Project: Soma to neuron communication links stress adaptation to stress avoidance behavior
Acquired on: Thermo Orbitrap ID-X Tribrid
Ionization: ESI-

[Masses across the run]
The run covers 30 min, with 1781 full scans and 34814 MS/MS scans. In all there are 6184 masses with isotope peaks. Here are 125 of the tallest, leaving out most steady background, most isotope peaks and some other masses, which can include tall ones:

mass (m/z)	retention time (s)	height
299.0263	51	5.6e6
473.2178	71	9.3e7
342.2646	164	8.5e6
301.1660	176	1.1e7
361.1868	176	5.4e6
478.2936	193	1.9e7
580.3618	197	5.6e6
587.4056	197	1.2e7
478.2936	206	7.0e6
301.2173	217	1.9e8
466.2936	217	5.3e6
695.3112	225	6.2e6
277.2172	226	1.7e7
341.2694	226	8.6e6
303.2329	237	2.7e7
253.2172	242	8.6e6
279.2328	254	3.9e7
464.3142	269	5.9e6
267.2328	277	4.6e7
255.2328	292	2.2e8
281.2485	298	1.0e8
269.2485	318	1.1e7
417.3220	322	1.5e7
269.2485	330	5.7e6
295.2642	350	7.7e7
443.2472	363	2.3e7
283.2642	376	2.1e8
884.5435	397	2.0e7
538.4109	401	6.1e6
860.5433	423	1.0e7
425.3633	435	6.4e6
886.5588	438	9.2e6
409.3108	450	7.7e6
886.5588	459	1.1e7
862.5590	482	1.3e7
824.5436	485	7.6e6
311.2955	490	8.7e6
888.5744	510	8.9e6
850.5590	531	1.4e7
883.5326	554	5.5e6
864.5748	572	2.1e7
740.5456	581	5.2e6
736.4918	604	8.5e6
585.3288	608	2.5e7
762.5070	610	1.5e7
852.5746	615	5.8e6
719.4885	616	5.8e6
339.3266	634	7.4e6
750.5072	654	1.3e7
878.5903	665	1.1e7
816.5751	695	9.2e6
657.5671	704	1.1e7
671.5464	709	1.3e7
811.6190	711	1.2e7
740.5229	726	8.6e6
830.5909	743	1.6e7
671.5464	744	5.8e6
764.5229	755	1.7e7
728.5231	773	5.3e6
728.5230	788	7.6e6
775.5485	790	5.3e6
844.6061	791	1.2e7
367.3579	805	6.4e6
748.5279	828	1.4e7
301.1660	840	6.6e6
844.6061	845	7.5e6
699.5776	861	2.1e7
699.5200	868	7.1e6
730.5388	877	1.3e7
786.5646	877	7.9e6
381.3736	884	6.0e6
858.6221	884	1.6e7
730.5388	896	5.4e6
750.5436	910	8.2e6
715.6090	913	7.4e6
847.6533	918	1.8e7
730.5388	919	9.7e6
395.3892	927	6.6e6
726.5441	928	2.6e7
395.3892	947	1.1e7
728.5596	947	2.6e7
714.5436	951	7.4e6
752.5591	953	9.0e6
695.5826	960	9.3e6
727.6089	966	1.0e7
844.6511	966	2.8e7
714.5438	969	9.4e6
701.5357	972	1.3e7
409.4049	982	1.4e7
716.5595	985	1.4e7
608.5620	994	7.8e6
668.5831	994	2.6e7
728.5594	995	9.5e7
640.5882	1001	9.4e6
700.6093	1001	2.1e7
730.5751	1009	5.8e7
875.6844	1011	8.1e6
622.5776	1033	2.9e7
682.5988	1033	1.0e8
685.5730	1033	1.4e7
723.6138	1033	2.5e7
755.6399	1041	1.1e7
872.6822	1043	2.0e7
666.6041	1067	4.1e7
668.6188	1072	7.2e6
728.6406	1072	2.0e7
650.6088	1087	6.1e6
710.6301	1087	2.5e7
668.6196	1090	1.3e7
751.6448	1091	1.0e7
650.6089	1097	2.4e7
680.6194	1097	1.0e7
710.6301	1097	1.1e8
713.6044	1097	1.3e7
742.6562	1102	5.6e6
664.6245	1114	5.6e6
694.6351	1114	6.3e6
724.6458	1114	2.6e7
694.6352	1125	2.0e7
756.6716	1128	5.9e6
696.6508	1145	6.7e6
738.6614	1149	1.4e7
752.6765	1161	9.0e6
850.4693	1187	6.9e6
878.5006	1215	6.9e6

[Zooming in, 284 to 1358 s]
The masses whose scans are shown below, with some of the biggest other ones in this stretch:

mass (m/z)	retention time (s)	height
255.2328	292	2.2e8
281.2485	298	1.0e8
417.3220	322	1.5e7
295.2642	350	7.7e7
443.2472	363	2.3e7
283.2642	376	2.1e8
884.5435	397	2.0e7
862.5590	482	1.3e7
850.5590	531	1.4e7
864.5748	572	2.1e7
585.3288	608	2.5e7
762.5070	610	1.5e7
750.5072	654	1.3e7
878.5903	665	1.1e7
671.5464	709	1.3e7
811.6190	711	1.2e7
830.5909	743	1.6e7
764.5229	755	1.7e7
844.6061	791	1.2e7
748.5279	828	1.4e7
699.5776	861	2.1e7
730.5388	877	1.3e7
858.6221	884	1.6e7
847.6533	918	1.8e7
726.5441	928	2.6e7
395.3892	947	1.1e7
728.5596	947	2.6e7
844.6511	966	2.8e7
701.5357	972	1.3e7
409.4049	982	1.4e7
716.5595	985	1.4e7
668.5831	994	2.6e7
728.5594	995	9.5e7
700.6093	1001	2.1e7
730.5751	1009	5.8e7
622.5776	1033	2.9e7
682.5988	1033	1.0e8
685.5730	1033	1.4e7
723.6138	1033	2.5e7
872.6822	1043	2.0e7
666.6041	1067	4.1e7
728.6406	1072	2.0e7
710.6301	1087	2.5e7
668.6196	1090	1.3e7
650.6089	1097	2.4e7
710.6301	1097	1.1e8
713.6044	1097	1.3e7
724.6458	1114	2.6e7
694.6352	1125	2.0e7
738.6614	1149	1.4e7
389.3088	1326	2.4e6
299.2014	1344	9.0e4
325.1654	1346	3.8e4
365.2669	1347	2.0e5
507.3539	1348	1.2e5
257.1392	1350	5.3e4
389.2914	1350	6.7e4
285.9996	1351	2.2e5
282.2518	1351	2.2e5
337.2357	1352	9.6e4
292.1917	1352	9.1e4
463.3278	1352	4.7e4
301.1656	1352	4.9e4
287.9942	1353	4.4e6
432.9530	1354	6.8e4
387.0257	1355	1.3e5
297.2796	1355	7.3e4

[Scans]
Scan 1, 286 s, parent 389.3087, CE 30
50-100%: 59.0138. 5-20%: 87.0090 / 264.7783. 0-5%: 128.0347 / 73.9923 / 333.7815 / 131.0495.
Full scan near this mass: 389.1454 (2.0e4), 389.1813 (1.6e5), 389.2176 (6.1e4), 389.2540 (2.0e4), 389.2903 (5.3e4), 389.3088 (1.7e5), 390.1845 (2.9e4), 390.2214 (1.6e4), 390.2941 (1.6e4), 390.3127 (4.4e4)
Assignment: Candidate ion formulas, none certain: C22H45O3S- 0.28. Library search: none. The spectrum may be mixed.

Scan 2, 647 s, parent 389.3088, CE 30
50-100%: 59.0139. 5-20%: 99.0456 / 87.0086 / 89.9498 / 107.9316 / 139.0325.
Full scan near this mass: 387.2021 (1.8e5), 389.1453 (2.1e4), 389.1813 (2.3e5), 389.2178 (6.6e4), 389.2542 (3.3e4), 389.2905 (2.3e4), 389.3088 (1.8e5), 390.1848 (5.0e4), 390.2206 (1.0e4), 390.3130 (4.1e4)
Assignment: Candidate ion formulas, none certain: C22H45O3S- 0.22. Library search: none. The spectrum may be mixed.

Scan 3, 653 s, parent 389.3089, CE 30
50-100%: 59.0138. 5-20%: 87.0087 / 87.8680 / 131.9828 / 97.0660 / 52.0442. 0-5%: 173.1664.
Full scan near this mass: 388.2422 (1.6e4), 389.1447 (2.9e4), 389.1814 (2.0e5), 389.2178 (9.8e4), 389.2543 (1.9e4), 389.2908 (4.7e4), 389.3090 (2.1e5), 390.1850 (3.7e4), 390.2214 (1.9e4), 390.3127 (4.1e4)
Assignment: Candidate ion formulas, none certain: C22H45O3S- 0.39. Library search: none. The spectrum may be mixed.

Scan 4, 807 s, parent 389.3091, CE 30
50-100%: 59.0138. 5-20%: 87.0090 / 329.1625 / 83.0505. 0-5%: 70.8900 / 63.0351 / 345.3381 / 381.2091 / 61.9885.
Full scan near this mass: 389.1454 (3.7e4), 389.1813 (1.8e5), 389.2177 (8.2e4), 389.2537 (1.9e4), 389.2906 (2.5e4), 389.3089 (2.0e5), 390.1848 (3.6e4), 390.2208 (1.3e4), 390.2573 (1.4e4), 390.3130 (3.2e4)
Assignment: Candidate ion formulas, none certain: C22H45O3S- 0.44. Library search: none. The spectrum may be mixed.

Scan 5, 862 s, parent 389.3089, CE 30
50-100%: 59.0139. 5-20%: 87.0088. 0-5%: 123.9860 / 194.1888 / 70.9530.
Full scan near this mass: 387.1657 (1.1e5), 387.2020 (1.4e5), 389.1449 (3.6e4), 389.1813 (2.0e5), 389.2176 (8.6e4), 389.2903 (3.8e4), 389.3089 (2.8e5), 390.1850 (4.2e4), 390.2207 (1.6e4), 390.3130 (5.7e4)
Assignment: Candidate ion formulas, none certain: C22H45O3S- 0.28. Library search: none. The spectrum may be mixed.

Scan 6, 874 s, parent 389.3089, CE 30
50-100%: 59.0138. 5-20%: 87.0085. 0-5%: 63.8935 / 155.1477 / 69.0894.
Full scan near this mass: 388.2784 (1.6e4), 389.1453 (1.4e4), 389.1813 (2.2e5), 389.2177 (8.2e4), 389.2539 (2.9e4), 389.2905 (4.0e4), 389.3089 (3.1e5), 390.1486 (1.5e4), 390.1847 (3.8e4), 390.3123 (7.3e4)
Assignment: Candidate ion formulas, none certain: C22H45O3S- 0.51. The first would be C22H46O3S as [M-H]-. Assuming C22H45O3S-: assigned product ions: 87.0085 C3H3O3-, 59.0138 C2H3O2-. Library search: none. The spectrum may be mixed.

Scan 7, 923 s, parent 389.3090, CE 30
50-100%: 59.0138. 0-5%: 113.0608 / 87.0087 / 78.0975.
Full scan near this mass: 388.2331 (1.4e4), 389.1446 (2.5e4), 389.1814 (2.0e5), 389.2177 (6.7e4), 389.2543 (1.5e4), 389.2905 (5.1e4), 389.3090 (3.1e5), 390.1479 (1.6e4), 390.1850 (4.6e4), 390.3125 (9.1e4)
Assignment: Candidate ion formulas, none certain: C22H45O3S- 0.29. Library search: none. The spectrum may be mixed.

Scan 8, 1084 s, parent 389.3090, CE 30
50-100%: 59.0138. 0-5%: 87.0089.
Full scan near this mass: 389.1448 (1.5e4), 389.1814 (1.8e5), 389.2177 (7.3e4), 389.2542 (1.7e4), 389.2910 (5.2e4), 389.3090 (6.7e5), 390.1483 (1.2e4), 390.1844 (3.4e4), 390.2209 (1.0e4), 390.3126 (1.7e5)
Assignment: Best ion formula, uncertain: C22H45O3S-. A better scan would help confirm this. (p = 0.71).
Peak assignments: 87.0089 C3H3O3-; 59.0138 C2H3O2-

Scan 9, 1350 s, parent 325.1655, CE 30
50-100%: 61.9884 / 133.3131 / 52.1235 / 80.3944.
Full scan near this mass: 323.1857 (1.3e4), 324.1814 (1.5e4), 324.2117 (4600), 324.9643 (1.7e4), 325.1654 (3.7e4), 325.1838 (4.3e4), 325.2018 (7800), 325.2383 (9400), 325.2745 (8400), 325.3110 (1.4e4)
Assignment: Best ion formula, uncertain: C17H25O6-. A better scan would help confirm this. Much of the strong signal is not assigned to this ion. The spectrum may be mixed.

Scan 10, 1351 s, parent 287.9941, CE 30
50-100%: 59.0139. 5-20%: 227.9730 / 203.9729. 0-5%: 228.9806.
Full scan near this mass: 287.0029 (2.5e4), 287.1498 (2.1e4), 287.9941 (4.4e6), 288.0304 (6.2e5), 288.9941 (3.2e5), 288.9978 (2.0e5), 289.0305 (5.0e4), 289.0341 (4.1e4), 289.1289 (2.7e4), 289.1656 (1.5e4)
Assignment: Neutral losses: C2H4O2 to 227.9730. Candidate ion formulas, none certain: C8H8N3O5P2- 0.67. The first would be C8H9N3O5P2 as [M-H]-. Assuming C8H8N3O5P2-: assigned ions: 227.9730 C6H4N3O3P2-, 203.9729 C4H4N3O3P2-, 59.0139 C2H3O2-. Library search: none.

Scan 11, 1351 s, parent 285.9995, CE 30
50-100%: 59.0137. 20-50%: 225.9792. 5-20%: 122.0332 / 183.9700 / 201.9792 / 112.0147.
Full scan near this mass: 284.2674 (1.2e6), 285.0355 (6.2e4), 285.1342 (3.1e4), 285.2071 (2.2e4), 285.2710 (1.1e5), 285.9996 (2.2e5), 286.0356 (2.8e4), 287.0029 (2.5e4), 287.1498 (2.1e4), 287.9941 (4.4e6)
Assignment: Neutral losses: C2H4O2 to 225.9792. Candidate ion formulas, none certain: C6H10ClN3O6P- 0.13. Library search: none.

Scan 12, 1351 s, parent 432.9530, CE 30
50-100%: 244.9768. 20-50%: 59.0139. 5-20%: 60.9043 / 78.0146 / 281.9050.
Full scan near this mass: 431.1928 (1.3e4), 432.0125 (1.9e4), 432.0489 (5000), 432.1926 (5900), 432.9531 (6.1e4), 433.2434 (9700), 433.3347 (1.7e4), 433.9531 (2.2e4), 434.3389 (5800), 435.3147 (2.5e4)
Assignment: Likely inorganic or metal-containing ion. (p = 0.65)

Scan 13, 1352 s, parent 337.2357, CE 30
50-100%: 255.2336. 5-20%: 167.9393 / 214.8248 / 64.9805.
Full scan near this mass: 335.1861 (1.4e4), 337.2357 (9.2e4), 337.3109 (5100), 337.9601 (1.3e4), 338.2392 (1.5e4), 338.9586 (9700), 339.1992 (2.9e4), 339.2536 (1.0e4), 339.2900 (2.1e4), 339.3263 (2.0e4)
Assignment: Best ion formula, uncertain: C18H34NaO4-. Another ion of the same compound would help confirm this. (p = 0.83).
Peak assignments: 255.2336 C16H31O2- loss of C2H3NaO2

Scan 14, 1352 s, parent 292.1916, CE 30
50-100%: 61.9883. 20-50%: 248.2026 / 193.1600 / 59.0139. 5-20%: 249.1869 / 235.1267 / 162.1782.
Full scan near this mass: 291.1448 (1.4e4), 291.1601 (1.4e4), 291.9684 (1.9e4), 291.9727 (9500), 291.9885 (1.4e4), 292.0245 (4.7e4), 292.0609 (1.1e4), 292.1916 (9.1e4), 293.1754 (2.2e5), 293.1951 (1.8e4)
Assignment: Best ion formula, uncertain: C17H26NO3-. Another ion of the same compound would help confirm this. (p = 0.89) The spectrum may be mixed.
Peak assignments: 249.1869 C16H25O2- loss of HNCO; 248.2026 C16H26NO- loss of CO2; 193.1600 C13H21O- loss of C4H5NO2; 59.0139 C2H3O2-

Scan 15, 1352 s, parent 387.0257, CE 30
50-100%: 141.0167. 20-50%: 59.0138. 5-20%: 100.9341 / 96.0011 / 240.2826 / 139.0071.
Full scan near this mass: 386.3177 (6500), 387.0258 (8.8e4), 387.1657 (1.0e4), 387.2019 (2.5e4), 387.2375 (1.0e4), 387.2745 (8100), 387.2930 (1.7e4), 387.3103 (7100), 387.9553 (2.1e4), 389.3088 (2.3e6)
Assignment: Probably not a sample metabolite as such: salt cluster ion, C10H15O10Na4-. (p = 0.89)

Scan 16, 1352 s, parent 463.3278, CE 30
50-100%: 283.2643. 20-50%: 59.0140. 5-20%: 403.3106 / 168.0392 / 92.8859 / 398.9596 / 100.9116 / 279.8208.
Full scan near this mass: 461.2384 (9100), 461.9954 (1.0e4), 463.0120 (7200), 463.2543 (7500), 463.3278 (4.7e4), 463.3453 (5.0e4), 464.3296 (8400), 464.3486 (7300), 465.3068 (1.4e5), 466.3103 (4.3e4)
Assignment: Best ion formula, uncertain: C24H47O8-. Another ion of the same compound would help confirm this. (p = 0.87) The spectrum may be mixed.
Peak assignments: 283.2643 C18H35O2-; 59.0140 C2H3O2-

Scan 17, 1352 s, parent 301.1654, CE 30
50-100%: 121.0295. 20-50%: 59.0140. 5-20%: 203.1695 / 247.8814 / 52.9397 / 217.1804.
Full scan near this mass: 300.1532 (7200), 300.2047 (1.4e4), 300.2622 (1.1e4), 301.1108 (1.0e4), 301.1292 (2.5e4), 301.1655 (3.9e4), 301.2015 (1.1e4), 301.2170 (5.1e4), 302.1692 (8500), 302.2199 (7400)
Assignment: Best ion formula, uncertain: C15H25O6-. (p = 0.75) The spectrum may be mixed.
Peak assignments: 217.1804 C12H25O3- loss of C3O3; 121.0295 C7H5O2-; 59.0140 C2H3O2-

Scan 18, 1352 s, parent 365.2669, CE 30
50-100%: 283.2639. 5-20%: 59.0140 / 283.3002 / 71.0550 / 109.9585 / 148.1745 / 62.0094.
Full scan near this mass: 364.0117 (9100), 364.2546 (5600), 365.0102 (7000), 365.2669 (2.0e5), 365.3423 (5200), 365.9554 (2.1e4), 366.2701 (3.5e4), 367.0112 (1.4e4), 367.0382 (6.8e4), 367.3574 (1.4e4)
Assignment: Best ion formula, uncertain: C20H38NaO4-. Another ion of the same compound would help confirm this. (p = 0.75).
Peak assignments: 283.2639 C18H35O2- loss of C2H3NaO2; 59.0140 C2H3O2-

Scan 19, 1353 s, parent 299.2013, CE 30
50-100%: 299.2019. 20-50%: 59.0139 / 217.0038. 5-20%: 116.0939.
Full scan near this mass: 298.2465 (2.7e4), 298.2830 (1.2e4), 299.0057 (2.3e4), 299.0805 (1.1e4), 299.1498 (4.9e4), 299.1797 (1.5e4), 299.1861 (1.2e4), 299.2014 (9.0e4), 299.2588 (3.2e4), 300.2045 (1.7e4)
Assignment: Best ion formula, uncertain: C20H27O2-. A better scan would help confirm this. The spectrum may be mixed.

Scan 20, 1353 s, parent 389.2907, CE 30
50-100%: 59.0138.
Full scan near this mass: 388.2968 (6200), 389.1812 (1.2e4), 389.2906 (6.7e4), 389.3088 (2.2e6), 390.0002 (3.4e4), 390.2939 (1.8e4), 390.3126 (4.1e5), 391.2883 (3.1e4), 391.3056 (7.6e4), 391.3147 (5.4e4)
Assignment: Best ion formula, uncertain: C21H41O6-. (p = 0.85) The spectrum may be mixed.
Peak assignments: 59.0138 C2H3O2-

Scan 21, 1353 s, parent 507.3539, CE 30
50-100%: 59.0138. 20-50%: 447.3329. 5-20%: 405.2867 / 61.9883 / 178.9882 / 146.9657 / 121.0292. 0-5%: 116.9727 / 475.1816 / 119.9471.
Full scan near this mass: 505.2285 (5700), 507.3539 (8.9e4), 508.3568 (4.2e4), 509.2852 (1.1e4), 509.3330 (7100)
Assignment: Neutral losses: C2H4O2 to 447.3329. Formula: undetermined. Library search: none.

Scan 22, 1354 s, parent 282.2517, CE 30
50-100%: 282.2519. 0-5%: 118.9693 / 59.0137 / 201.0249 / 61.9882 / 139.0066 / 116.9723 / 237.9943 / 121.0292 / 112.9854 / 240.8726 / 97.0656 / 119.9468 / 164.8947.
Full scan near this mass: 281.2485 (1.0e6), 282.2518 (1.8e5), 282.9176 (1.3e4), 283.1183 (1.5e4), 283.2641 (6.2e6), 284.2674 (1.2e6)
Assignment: Formula: undetermined. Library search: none.

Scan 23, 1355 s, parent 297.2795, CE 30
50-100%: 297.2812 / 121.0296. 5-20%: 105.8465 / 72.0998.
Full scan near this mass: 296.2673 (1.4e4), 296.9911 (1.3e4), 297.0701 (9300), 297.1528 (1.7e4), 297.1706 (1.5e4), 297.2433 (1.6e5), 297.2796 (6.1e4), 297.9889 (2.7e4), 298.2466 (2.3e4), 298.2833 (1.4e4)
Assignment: Best ion formula, uncertain: C19H37O2-. The spectrum may be mixed.

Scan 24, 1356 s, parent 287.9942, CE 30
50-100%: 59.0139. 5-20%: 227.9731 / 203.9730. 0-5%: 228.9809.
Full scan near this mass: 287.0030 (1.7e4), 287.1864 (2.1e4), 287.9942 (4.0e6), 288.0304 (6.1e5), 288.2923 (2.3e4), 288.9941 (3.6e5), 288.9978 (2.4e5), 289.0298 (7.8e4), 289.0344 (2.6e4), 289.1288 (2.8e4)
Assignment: Neutral losses: C2H4O2 to 227.9731. Candidate ion formulas, none certain: C8H8N3O5P2- 0.68; C6H11NO8PS- 0.15. The first would be C8H9N3O5P2 as [M-H]-. Assuming C8H8N3O5P2-: assigned product ions: 227.9731 C6H4N3O3P2-, 203.9730 C4H4N3O3P2-, 59.0139 C2H3O2-. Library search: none.

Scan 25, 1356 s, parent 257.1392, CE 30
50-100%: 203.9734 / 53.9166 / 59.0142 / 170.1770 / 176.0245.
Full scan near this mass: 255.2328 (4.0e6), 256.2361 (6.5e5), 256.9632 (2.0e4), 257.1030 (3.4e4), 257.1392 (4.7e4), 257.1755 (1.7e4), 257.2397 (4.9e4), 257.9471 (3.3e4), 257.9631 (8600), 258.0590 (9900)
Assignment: Best ion formula, uncertain: C13H21O5-. Another ion of the same compound would help confirm this. The spectrum may be mixed.

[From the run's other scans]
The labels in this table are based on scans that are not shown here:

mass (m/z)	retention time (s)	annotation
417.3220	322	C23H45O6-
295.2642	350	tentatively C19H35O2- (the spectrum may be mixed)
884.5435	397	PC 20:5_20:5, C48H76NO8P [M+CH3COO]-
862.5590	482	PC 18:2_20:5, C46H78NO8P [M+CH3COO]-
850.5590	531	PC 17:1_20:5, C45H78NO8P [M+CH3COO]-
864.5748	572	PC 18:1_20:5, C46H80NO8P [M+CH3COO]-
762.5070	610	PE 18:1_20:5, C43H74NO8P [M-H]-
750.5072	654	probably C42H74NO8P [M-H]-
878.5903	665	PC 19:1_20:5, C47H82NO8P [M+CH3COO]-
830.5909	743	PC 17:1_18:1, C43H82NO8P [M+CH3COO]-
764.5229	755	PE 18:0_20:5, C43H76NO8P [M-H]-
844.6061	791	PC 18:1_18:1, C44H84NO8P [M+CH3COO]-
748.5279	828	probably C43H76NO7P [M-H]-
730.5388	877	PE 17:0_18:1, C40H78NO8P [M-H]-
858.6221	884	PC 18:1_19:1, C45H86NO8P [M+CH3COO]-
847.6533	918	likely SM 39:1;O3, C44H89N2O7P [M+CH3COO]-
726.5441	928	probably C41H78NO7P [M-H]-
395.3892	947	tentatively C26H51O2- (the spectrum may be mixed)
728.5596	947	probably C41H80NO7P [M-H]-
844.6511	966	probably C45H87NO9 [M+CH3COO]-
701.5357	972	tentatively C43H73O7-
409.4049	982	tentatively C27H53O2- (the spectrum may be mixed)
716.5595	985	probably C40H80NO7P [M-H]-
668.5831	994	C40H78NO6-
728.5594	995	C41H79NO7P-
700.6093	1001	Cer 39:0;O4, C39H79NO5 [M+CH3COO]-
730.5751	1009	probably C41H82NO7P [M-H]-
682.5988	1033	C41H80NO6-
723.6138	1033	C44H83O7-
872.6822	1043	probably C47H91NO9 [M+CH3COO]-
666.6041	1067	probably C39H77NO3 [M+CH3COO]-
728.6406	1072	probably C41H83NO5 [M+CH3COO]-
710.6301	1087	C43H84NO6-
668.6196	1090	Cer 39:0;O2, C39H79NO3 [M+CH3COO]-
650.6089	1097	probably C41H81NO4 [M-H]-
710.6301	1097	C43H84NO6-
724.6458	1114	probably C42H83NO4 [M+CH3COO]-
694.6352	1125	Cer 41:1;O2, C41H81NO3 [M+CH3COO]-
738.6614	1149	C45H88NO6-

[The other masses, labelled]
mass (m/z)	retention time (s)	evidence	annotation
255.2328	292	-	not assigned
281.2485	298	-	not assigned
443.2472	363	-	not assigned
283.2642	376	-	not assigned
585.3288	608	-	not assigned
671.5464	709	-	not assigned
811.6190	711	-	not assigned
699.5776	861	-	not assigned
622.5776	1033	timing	probably [M-H]- of the molecule that gives 682.5988 (C39H77NO4)
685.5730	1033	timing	probably [M+NO3]- of the molecule that gives 682.5988 (C39H77NO4)
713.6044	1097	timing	probably [M+NO3]- of the molecule that gives 650.6089 (C41H81NO4)
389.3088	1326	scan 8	tentatively C22H45O3S-
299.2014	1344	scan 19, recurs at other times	tentatively C20H27O2- (the spectrum may be mixed) (perhaps background, or a peak's tail)
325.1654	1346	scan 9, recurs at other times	tentatively C17H25O6- (the spectrum may be mixed) (perhaps background, or a peak's tail)
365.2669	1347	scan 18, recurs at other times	tentatively C20H38NaO4- (perhaps background, or a peak's tail)
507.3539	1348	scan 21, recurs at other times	not assigned (perhaps background, or a peak's tail)
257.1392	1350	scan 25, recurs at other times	tentatively C13H21O5- (the spectrum may be mixed) (perhaps background, or a peak's tail)
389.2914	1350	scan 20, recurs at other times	tentatively C21H41O6- (the spectrum may be mixed) (perhaps background, or a peak's tail)
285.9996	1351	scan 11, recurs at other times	not assigned (perhaps background, or a peak's tail)
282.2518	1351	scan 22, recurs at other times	not assigned (perhaps background, or a peak's tail)
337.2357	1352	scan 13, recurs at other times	tentatively C18H34NaO4- (perhaps background, or a peak's tail)
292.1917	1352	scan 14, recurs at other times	tentatively C17H26NO3- (the spectrum may be mixed) (perhaps background, or a peak's tail)
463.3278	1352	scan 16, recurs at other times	tentatively C24H47O8- (the spectrum may be mixed) (perhaps background, or a peak's tail)
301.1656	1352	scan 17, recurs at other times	tentatively C15H25O6- (the spectrum may be mixed) (perhaps background, or a peak's tail)
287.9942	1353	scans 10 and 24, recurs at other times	not assigned (perhaps background, or a peak's tail)
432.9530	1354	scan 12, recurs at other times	probably an inorganic or metal-containing ion (perhaps background, or a peak's tail)
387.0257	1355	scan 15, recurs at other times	probably a salt cluster ion (perhaps background, or a peak's tail)
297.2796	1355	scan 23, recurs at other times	tentatively C19H37O2- (the spectrum may be mixed) (perhaps background, or a peak's tail)

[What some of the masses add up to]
- At 1033 s, 3 masses probably come from one molecule, C39H77NO4: 682.5988 [M+CH3COO]-, 622.5776 [M-H]- and 685.5730 [M+NO3]-.
- At 1097 s, 2 masses probably come from one molecule, C41H81NO4: 650.6089 [M-H]- and 713.6044 [M+NO3]-.